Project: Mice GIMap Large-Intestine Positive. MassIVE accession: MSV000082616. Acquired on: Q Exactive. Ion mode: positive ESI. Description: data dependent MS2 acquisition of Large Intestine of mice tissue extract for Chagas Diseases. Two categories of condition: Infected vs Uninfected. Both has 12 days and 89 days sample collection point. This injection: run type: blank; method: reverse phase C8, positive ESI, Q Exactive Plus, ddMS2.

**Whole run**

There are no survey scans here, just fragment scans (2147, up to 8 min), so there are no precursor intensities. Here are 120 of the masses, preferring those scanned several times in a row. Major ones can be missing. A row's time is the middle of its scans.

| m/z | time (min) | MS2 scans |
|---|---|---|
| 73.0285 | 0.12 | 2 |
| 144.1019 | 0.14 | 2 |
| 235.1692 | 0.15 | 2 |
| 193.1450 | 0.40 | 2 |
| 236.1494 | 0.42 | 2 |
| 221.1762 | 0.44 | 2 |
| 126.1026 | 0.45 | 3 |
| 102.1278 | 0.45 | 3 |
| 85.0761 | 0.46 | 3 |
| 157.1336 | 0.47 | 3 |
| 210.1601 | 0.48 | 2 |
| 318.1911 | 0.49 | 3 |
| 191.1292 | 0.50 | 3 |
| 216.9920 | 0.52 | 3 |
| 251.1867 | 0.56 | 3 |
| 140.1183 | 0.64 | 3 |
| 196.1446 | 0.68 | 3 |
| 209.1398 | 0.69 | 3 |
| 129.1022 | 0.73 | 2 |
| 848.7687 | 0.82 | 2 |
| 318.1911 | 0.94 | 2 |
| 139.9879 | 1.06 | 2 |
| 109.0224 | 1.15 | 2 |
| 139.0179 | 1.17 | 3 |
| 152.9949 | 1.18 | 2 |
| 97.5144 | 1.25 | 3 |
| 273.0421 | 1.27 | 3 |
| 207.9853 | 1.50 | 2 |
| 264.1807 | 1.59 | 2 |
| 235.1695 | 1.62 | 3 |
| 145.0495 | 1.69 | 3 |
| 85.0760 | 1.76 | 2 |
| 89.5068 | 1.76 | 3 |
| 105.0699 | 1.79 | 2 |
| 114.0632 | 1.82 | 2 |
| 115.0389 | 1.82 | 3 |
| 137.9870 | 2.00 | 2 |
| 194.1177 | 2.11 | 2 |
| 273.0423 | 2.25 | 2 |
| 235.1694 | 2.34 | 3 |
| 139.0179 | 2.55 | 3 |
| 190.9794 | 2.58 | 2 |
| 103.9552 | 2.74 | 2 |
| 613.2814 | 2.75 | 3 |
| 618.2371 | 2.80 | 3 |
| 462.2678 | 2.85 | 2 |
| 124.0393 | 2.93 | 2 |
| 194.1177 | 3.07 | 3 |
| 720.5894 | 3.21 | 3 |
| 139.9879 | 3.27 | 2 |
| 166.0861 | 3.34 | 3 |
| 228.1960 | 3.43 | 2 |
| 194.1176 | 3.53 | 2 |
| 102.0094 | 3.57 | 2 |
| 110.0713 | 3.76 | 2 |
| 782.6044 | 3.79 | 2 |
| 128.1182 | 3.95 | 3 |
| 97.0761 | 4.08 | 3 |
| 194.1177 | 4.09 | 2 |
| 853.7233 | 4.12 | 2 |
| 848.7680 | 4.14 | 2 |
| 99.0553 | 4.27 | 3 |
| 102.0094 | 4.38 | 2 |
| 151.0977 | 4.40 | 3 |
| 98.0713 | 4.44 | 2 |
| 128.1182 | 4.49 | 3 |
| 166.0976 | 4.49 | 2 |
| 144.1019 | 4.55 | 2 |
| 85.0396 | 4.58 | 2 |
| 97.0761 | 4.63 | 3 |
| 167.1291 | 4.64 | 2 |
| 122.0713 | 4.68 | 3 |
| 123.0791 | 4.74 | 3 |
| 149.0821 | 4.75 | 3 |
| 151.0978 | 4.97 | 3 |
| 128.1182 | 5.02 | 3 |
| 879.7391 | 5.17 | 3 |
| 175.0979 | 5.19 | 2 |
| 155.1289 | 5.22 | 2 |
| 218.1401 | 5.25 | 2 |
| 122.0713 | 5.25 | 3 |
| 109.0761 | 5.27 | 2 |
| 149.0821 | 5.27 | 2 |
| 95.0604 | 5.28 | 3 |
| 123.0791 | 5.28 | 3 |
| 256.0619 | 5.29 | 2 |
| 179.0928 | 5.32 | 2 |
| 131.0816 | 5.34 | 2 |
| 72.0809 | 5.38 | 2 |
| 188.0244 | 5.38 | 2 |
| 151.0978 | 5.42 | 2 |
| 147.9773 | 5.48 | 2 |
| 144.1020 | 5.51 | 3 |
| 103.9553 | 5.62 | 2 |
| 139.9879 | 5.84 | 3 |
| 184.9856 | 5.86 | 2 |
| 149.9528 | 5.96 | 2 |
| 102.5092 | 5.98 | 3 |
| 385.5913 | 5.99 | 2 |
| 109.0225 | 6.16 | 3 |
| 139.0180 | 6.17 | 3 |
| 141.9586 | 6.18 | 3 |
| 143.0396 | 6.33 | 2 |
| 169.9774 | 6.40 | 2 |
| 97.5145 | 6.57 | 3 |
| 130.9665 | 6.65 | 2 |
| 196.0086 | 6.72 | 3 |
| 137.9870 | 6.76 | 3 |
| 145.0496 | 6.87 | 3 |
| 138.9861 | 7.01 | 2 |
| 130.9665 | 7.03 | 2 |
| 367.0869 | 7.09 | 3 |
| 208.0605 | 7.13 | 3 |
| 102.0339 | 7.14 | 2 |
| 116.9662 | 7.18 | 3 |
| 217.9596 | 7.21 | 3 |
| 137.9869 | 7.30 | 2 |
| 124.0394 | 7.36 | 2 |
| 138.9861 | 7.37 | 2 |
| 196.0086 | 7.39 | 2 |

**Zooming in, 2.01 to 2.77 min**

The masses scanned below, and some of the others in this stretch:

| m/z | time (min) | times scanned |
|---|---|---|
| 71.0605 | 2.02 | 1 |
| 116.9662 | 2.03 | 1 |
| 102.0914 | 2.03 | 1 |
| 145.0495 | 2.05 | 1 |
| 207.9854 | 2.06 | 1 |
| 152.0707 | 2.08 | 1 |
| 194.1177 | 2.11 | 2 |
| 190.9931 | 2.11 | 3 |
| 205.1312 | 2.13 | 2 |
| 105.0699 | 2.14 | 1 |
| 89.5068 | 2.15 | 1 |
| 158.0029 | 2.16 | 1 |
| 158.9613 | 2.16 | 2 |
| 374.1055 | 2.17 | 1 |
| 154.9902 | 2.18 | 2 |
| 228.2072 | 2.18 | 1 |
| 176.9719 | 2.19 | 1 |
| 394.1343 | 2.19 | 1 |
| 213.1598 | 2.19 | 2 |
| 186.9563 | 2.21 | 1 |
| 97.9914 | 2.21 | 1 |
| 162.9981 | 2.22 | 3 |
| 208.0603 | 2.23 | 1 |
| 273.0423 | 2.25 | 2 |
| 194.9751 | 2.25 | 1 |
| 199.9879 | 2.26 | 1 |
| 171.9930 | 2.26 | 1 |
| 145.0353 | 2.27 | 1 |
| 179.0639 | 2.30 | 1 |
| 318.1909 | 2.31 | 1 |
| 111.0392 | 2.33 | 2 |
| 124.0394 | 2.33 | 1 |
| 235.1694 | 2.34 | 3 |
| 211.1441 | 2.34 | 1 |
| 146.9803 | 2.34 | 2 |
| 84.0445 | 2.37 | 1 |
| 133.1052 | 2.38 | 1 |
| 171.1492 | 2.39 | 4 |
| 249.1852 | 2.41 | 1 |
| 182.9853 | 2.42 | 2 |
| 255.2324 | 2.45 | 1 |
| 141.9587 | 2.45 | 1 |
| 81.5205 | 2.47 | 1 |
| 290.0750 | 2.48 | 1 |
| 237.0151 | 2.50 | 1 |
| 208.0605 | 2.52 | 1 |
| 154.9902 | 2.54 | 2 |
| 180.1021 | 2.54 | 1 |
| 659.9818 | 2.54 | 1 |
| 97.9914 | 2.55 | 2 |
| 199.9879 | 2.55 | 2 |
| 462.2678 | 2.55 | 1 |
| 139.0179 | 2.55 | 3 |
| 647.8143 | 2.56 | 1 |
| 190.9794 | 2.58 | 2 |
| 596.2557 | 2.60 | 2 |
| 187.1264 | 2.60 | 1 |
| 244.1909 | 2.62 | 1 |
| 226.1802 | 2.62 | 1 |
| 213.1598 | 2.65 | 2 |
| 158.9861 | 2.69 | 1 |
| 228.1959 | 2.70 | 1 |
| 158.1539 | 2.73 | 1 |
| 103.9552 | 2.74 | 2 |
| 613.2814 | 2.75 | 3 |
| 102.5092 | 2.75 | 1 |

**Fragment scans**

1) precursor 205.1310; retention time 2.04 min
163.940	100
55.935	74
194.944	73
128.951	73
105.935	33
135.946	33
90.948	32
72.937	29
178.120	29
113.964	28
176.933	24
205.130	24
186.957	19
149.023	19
Likely inorganic or metal-containing ion.

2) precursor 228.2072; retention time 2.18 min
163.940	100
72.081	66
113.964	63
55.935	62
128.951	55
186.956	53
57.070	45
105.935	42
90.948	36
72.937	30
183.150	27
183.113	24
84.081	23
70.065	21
Best ion formula, uncertain: C12H26N3O+. The call may need more than this one scan.

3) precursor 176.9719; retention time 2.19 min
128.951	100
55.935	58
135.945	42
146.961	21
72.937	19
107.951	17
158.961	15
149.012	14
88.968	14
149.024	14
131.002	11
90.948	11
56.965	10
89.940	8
Likely inorganic or metal-containing ion.

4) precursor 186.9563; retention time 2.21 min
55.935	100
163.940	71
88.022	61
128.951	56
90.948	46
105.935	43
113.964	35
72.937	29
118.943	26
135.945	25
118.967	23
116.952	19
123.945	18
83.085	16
Likely inorganic or metal-containing ion.

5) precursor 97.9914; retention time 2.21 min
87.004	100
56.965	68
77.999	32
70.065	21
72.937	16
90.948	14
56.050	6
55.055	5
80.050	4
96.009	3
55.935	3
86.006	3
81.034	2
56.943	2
Probably not a sample metabolite as such: magnesium adduct ion, MgC2H4NS+.

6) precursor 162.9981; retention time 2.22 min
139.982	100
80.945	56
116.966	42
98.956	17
Likely inorganic or metal-containing ion.

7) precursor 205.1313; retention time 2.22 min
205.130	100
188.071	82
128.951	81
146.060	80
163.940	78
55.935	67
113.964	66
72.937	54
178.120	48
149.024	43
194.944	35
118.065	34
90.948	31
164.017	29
Likely inorganic or metal-containing ion. A better scan would help confirm this.

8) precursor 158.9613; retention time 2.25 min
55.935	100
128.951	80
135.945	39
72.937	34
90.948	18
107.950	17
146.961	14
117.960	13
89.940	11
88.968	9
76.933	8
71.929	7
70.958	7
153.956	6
Likely salt cluster ion.

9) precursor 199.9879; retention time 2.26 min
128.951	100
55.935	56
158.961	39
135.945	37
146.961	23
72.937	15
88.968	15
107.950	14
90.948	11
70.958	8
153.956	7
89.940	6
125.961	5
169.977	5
Likely inorganic or metal-containing ion.

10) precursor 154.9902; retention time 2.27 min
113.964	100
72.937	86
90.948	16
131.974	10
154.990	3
Likely inorganic or metal-containing ion.

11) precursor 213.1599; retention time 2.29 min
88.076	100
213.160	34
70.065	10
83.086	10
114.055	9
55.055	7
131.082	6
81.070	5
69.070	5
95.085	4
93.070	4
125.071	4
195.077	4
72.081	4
Likely formula C11H20N2O2 ([M+H]+, ion C11H21N2O2+).
Assigned peaks: 55.055: C4H7+; 69.070: C5H9+; 70.065: C4H8N+; 81.070: C6H9+; 83.086: C6H11+; 88.076: C4H10NO+; 93.070: C7H9+; 95.085: C7H11+; 114.055: C5H8NO2+ (loss of C6H13N); 131.082: C5H11N2O2+ (loss of C6H10); 213.160: C11H21N2O2+ precursor

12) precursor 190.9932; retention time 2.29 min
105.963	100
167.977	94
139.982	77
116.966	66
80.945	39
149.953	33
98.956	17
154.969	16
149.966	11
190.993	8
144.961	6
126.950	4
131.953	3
Likely inorganic or metal-containing ion.

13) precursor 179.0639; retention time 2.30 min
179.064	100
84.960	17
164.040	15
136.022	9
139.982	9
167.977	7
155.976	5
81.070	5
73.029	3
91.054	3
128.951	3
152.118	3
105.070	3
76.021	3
Best ion formula, uncertain: C9H11N2S+. The call may need more than this one scan.

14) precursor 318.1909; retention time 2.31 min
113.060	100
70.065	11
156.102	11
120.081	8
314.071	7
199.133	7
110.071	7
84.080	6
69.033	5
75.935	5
Best ion formula, uncertain: C15H28NO6+.
Assigned peaks: 69.033: C4H5O+; 70.065: C4H8N+; 84.080: C5H10N+; 113.060: C6H9O2+; 120.081: C8H10N+; 156.102: C8H14NO2+; 199.133: C11H19O3+

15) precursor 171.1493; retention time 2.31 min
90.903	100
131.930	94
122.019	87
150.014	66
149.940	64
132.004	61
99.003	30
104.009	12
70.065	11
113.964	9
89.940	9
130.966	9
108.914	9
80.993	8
The ion is C9H19N2O+. A better scan would help confirm this. Much of the strong signal is not assigned to this ion.

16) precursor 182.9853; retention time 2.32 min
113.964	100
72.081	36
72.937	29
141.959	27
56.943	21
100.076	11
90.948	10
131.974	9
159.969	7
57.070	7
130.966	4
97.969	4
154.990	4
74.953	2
Probably not a sample metabolite as such: iron adduct ion, FeC5H7N2O2+.

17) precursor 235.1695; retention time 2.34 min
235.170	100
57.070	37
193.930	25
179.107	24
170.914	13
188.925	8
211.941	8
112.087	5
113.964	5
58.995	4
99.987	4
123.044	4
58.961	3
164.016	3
Likely formula C15H22O2 ([M+H]+, ion C15H23O2+).

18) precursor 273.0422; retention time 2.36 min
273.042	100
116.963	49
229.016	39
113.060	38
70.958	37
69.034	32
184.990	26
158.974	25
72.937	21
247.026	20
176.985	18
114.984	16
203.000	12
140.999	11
Probably not a sample metabolite as such: iron adduct ion, FeC10H17O5+.

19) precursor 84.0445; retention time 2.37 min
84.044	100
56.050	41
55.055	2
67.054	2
Likely formula C4H5NO ([M+H]+, ion C4H6NO+).
Assigned peaks: 56.050: C3H6N+ (loss of CO); 84.044: C4H6NO+ precursor

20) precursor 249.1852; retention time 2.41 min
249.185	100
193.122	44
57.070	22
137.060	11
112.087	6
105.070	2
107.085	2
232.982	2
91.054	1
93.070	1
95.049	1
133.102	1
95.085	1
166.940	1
Likely 3',5'-Bis(tert-butyl)-4'-hydroxyacetophenone, CC(=O)c1cc(C(C)(C)C)c(O)c(C(C)(C)C)c1 (C16H24O2, [M+H]+).
Assigned peaks: 57.070: C4H9+; 105.070: C8H9+; 107.085: C8H11+; 137.060: C8H9O2+; 193.122: C12H17O2+ (loss of C4H8); 249.185: C16H25O2+ precursor
Chance of each structure for C16H24O2 [M+H]+: 0.74 3',5'-Bis(tert-butyl)-4'-hydroxyacetophenone, CC(=O)c1cc(C(C)(C)C)c(O)c(C(C)(C)C)c1; 0.03 1-(3,5-ditert-butyl-2-hydroxyphenyl)ethanone, CC(=O)c1cc(C(C)(C)C)cc(C(C)(C)C)c1O; 0.03 7-tert-butyl-2,2,8-trimethyl-3,4-dihydrochromen-6-ol, Cc1c2c(cc(O)c1C(C)(C)C)CCC(C)(C)O2; 0.20 something else

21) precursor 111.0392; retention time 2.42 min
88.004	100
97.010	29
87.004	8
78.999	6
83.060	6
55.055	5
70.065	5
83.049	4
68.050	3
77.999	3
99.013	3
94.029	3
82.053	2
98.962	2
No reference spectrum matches. No formula scored well.

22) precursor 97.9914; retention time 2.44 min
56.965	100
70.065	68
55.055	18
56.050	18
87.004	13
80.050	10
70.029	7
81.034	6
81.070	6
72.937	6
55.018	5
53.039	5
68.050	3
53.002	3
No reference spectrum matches. No formula scored well.

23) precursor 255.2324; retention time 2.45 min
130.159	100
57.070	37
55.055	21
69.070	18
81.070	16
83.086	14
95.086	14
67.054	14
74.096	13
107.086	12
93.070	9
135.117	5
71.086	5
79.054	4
The ion is C16H31O2+.
Assigned peaks: 55.055: C4H7+; 57.070: C4H9+; 67.054: C5H7+; 69.070: C5H9+; 71.086: C5H11+; 79.054: C6H7+; 81.070: C6H9+; 83.086: C6H11+; 93.070: C7H9+; 95.086: C7H11+; 107.086: C8H11+; 135.117: C10H15+

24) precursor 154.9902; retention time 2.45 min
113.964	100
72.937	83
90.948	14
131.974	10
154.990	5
Likely inorganic or metal-containing ion.

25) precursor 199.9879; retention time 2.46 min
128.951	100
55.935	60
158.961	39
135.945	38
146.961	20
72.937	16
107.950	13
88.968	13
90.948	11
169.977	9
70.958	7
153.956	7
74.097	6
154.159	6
Likely inorganic or metal-containing ion.

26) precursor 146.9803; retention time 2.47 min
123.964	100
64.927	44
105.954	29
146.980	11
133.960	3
Likely inorganic or metal-containing ion.

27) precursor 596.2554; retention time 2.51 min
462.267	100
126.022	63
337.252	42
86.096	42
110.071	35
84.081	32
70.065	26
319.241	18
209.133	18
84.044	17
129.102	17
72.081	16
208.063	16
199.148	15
Best ion formula, uncertain: C26H46NO10S2+. Likely class: Steroids and steroid derivatives.
Assigned peaks: 70.065: C4H8N+; 72.081: C4H10N+; 84.044: C4H6NO+; 84.081: C5H10N+; 86.096: C5H12N+; 126.022: C2H8NO3S+; 199.148: C15H19+; 208.063: C7H14NO4S+; 209.133: C16H17+; 319.241: C24H31+; 337.252: C24H33O+

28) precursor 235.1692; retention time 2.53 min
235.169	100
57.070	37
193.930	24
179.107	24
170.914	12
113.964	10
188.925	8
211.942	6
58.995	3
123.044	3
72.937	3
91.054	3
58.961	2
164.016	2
Likely formula C15H22O2 ([M+H]+, ion C15H23O2+).
Assigned peaks: 57.070: C4H9+; 91.054: C7H7+; 123.044: C7H7O2+; 179.107: C11H15O2+ (loss of C4H8); 235.169: C15H23O2+ precursor
Chance of each structure for C15H22O2 [M+H]+: 0.15 3,5-Ditert-butyl-4-hydroxybenzaldehyde, CC(C)(C)c1cc(C=O)cc(C(C)(C)C)c1O; 0.13 3,5-Di-tert-butylsalicylaldehyde, CC(C)(C)c1cc(C=O)c(O)c(C(C)(C)C)c1; 0.06 3,5-Di-tert-butylbenzoic acid, CC(C)(C)c1cc(C(=O)O)cc(C(C)(C)C)c1; 0.66 something else

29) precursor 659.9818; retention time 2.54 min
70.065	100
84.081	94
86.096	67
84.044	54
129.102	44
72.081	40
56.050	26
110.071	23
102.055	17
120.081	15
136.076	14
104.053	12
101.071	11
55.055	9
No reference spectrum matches. No formula scored well. Fragments with one fitting formula: 136.076 C8H10NO+, 129.102 C6H13N2O+, 120.081 C8H10N+, 110.071 C5H8N3+, 102.055 C4H8NO2+, 101.071 C4H9N2O+, 86.096 C5H12N+, 84.081 C5H10N+, 84.044 C4H6NO+, 72.081 C4H10N+, 70.065 C4H8N+, 56.050 C3H6N+, 55.055 C4H7+. Commonly read as 120.081 (phenylalanine immonium), 110.071 (histidine immonium), 86.096 (leucine or isoleucine immonium), though other structures fit.

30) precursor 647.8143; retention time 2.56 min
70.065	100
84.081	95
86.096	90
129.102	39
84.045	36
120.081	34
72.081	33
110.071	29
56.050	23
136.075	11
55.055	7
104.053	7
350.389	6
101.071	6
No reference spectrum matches. No formula scored well. Fragments with one fitting formula: 129.102 C6H13N2O+, 120.081 C8H10N+, 110.071 C5H8N3+, 101.071 C4H9N2O+, 86.096 C5H12N+, 84.081 C5H10N+, 84.045 C4H6NO+, 72.081 C4H10N+, 70.065 C4H8N+, 56.050 C3H6N+, 55.055 C4H7+. Commonly read as 120.081 (phenylalanine immonium), 110.071 (histidine immonium), 86.096 (leucine or isoleucine immonium), though other structures fit.

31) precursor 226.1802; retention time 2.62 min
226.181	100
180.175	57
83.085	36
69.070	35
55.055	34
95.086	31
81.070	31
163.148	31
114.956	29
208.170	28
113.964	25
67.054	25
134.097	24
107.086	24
The ion is C13H24NO2+.
Assigned peaks: 55.055: C4H7+; 67.054: C5H7+; 69.070: C5H9+; 81.070: C6H9+; 83.085: C6H11+; 95.086: C7H11+; 107.086: C8H11+; 163.148: C12H19+ (loss of CH5NO2); 180.175: C12H22N+ (loss of CH2O2); 208.170: C13H22NO+ (loss of H2O); 226.181: C13H24NO2+ precursor

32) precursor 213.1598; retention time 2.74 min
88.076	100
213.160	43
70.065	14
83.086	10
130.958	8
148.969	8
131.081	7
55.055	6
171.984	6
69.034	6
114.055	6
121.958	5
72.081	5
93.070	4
Likely formula C11H20N2O2 ([M+H]+, ion C11H21N2O2+).
Assigned peaks: 55.055: C4H7+; 69.034: C4H5O+; 70.065: C4H8N+; 72.081: C4H10N+; 83.086: C6H11+; 88.076: C4H10NO+; 93.070: C7H9+; 114.055: C5H8NO2+ (loss of C6H13N); 131.081: C5H11N2O2+ (loss of C6H10); 213.160: C11H21N2O2+ precursor
Chance of each structure for C11H20N2O2 [M+H]+: 0.10 N-cyclohexylmorpholine-4-carboxamide, O=C(NC1CCCCC1)N1CCOCC1; 0.90 something else

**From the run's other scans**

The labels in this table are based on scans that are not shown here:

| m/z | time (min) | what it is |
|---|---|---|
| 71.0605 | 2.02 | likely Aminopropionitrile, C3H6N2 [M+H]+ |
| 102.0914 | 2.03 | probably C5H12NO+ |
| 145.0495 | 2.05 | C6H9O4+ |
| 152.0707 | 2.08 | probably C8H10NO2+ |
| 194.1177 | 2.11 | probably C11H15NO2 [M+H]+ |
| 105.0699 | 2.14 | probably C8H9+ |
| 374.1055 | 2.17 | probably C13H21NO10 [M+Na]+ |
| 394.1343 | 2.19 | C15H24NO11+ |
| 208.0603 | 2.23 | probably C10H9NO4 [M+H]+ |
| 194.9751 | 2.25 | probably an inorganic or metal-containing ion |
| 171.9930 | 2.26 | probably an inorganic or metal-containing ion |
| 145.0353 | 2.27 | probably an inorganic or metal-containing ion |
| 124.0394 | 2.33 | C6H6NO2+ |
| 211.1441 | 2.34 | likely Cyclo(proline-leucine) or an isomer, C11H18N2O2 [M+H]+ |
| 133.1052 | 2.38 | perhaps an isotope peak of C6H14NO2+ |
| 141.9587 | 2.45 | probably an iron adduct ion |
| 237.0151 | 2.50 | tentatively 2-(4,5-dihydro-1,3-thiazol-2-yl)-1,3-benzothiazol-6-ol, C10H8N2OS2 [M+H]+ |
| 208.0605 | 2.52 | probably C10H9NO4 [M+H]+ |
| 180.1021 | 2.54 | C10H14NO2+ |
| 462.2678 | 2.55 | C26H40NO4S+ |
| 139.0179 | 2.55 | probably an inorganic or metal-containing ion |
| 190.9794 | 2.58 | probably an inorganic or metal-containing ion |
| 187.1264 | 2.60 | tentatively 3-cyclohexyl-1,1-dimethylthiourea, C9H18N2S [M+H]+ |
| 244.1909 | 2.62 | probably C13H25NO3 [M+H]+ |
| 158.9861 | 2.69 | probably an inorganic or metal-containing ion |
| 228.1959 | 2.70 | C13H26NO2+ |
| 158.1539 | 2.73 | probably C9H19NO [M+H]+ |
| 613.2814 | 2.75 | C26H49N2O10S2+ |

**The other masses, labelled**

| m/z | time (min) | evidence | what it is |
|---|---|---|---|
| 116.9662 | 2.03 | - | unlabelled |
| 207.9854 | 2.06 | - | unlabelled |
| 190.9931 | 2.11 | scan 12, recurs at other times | probably an inorganic or metal-containing ion (perhaps background, or a peak's tail) |
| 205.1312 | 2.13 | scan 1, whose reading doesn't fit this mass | unlabelled |
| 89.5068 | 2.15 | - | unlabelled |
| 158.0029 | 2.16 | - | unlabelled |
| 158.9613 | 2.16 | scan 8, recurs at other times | probably a salt cluster ion (perhaps background, or a peak's tail) |
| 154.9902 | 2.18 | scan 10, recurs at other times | probably an inorganic or metal-containing ion (perhaps background, or a peak's tail) |
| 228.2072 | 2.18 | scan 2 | tentatively C12H26N3O+ |
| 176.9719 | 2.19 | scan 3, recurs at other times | probably an inorganic or metal-containing ion (perhaps background, or a peak's tail) |
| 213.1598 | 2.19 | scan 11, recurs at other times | probably C11H20N2O2 [M+H]+ (perhaps background, or a peak's tail) |
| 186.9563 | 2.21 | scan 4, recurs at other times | probably an inorganic or metal-containing ion (perhaps background, or a peak's tail) |
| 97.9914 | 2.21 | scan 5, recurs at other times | probably a magnesium adduct ion (perhaps background, or a peak's tail) |
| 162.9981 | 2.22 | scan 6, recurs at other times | probably an inorganic or metal-containing ion (perhaps background, or a peak's tail) |
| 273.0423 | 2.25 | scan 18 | probably an iron adduct ion |
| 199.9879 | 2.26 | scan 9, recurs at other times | probably an inorganic or metal-containing ion (perhaps background, or a peak's tail) |
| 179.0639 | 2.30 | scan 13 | tentatively C9H11N2S+ |
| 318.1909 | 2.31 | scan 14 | tentatively C15H28NO6+ |
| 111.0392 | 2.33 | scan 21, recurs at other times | unlabelled (perhaps background, or a peak's tail) |
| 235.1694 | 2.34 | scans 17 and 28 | probably C15H22O2 [M+H]+ |
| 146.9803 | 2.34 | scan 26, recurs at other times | probably an inorganic or metal-containing ion (perhaps background, or a peak's tail) |
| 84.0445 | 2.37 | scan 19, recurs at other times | probably C4H5NO [M+H]+ (perhaps background, or a peak's tail) |
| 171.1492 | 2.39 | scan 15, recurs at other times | probably C9H19N2O+ (the spectrum may be mixed) (perhaps background, or a peak's tail) |
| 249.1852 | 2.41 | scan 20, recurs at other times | likely 3',5'-Bis(tert-butyl)-4'-hydroxyacetophenone, C16H24O2 [M+H]+, usually a lab contaminant (perhaps background, or a peak's tail) |
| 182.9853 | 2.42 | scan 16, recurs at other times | probably an iron adduct ion (perhaps background, or a peak's tail) |
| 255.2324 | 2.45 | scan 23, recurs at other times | C16H31O2+ (perhaps background, or a peak's tail) |
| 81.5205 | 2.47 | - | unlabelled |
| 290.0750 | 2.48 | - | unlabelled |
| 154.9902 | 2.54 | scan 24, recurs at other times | probably an inorganic or metal-containing ion (perhaps background, or a peak's tail) |
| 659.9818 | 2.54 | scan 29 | unlabelled |
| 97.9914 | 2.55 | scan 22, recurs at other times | unlabelled (perhaps background, or a peak's tail) |
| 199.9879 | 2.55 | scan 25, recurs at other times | probably an inorganic or metal-containing ion (perhaps background, or a peak's tail) |
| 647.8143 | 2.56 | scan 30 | unlabelled |
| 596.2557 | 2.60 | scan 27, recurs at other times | tentatively C26H46NO10S2+ (perhaps background, or a peak's tail) |
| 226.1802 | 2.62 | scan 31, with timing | probably [M+H-H2O]+ of the molecule that gives 244.1909 (C13H25NO3) |
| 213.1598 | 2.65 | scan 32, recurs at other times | probably C11H20N2O2 [M+H]+ (perhaps background, or a peak's tail) |
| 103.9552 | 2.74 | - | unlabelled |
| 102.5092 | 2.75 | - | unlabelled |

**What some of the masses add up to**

- At 2.62 min, 2 masses probably come from one molecule, C13H25NO3: 244.1909 [M+H]+ and 226.1802 [M+H-H2O]+.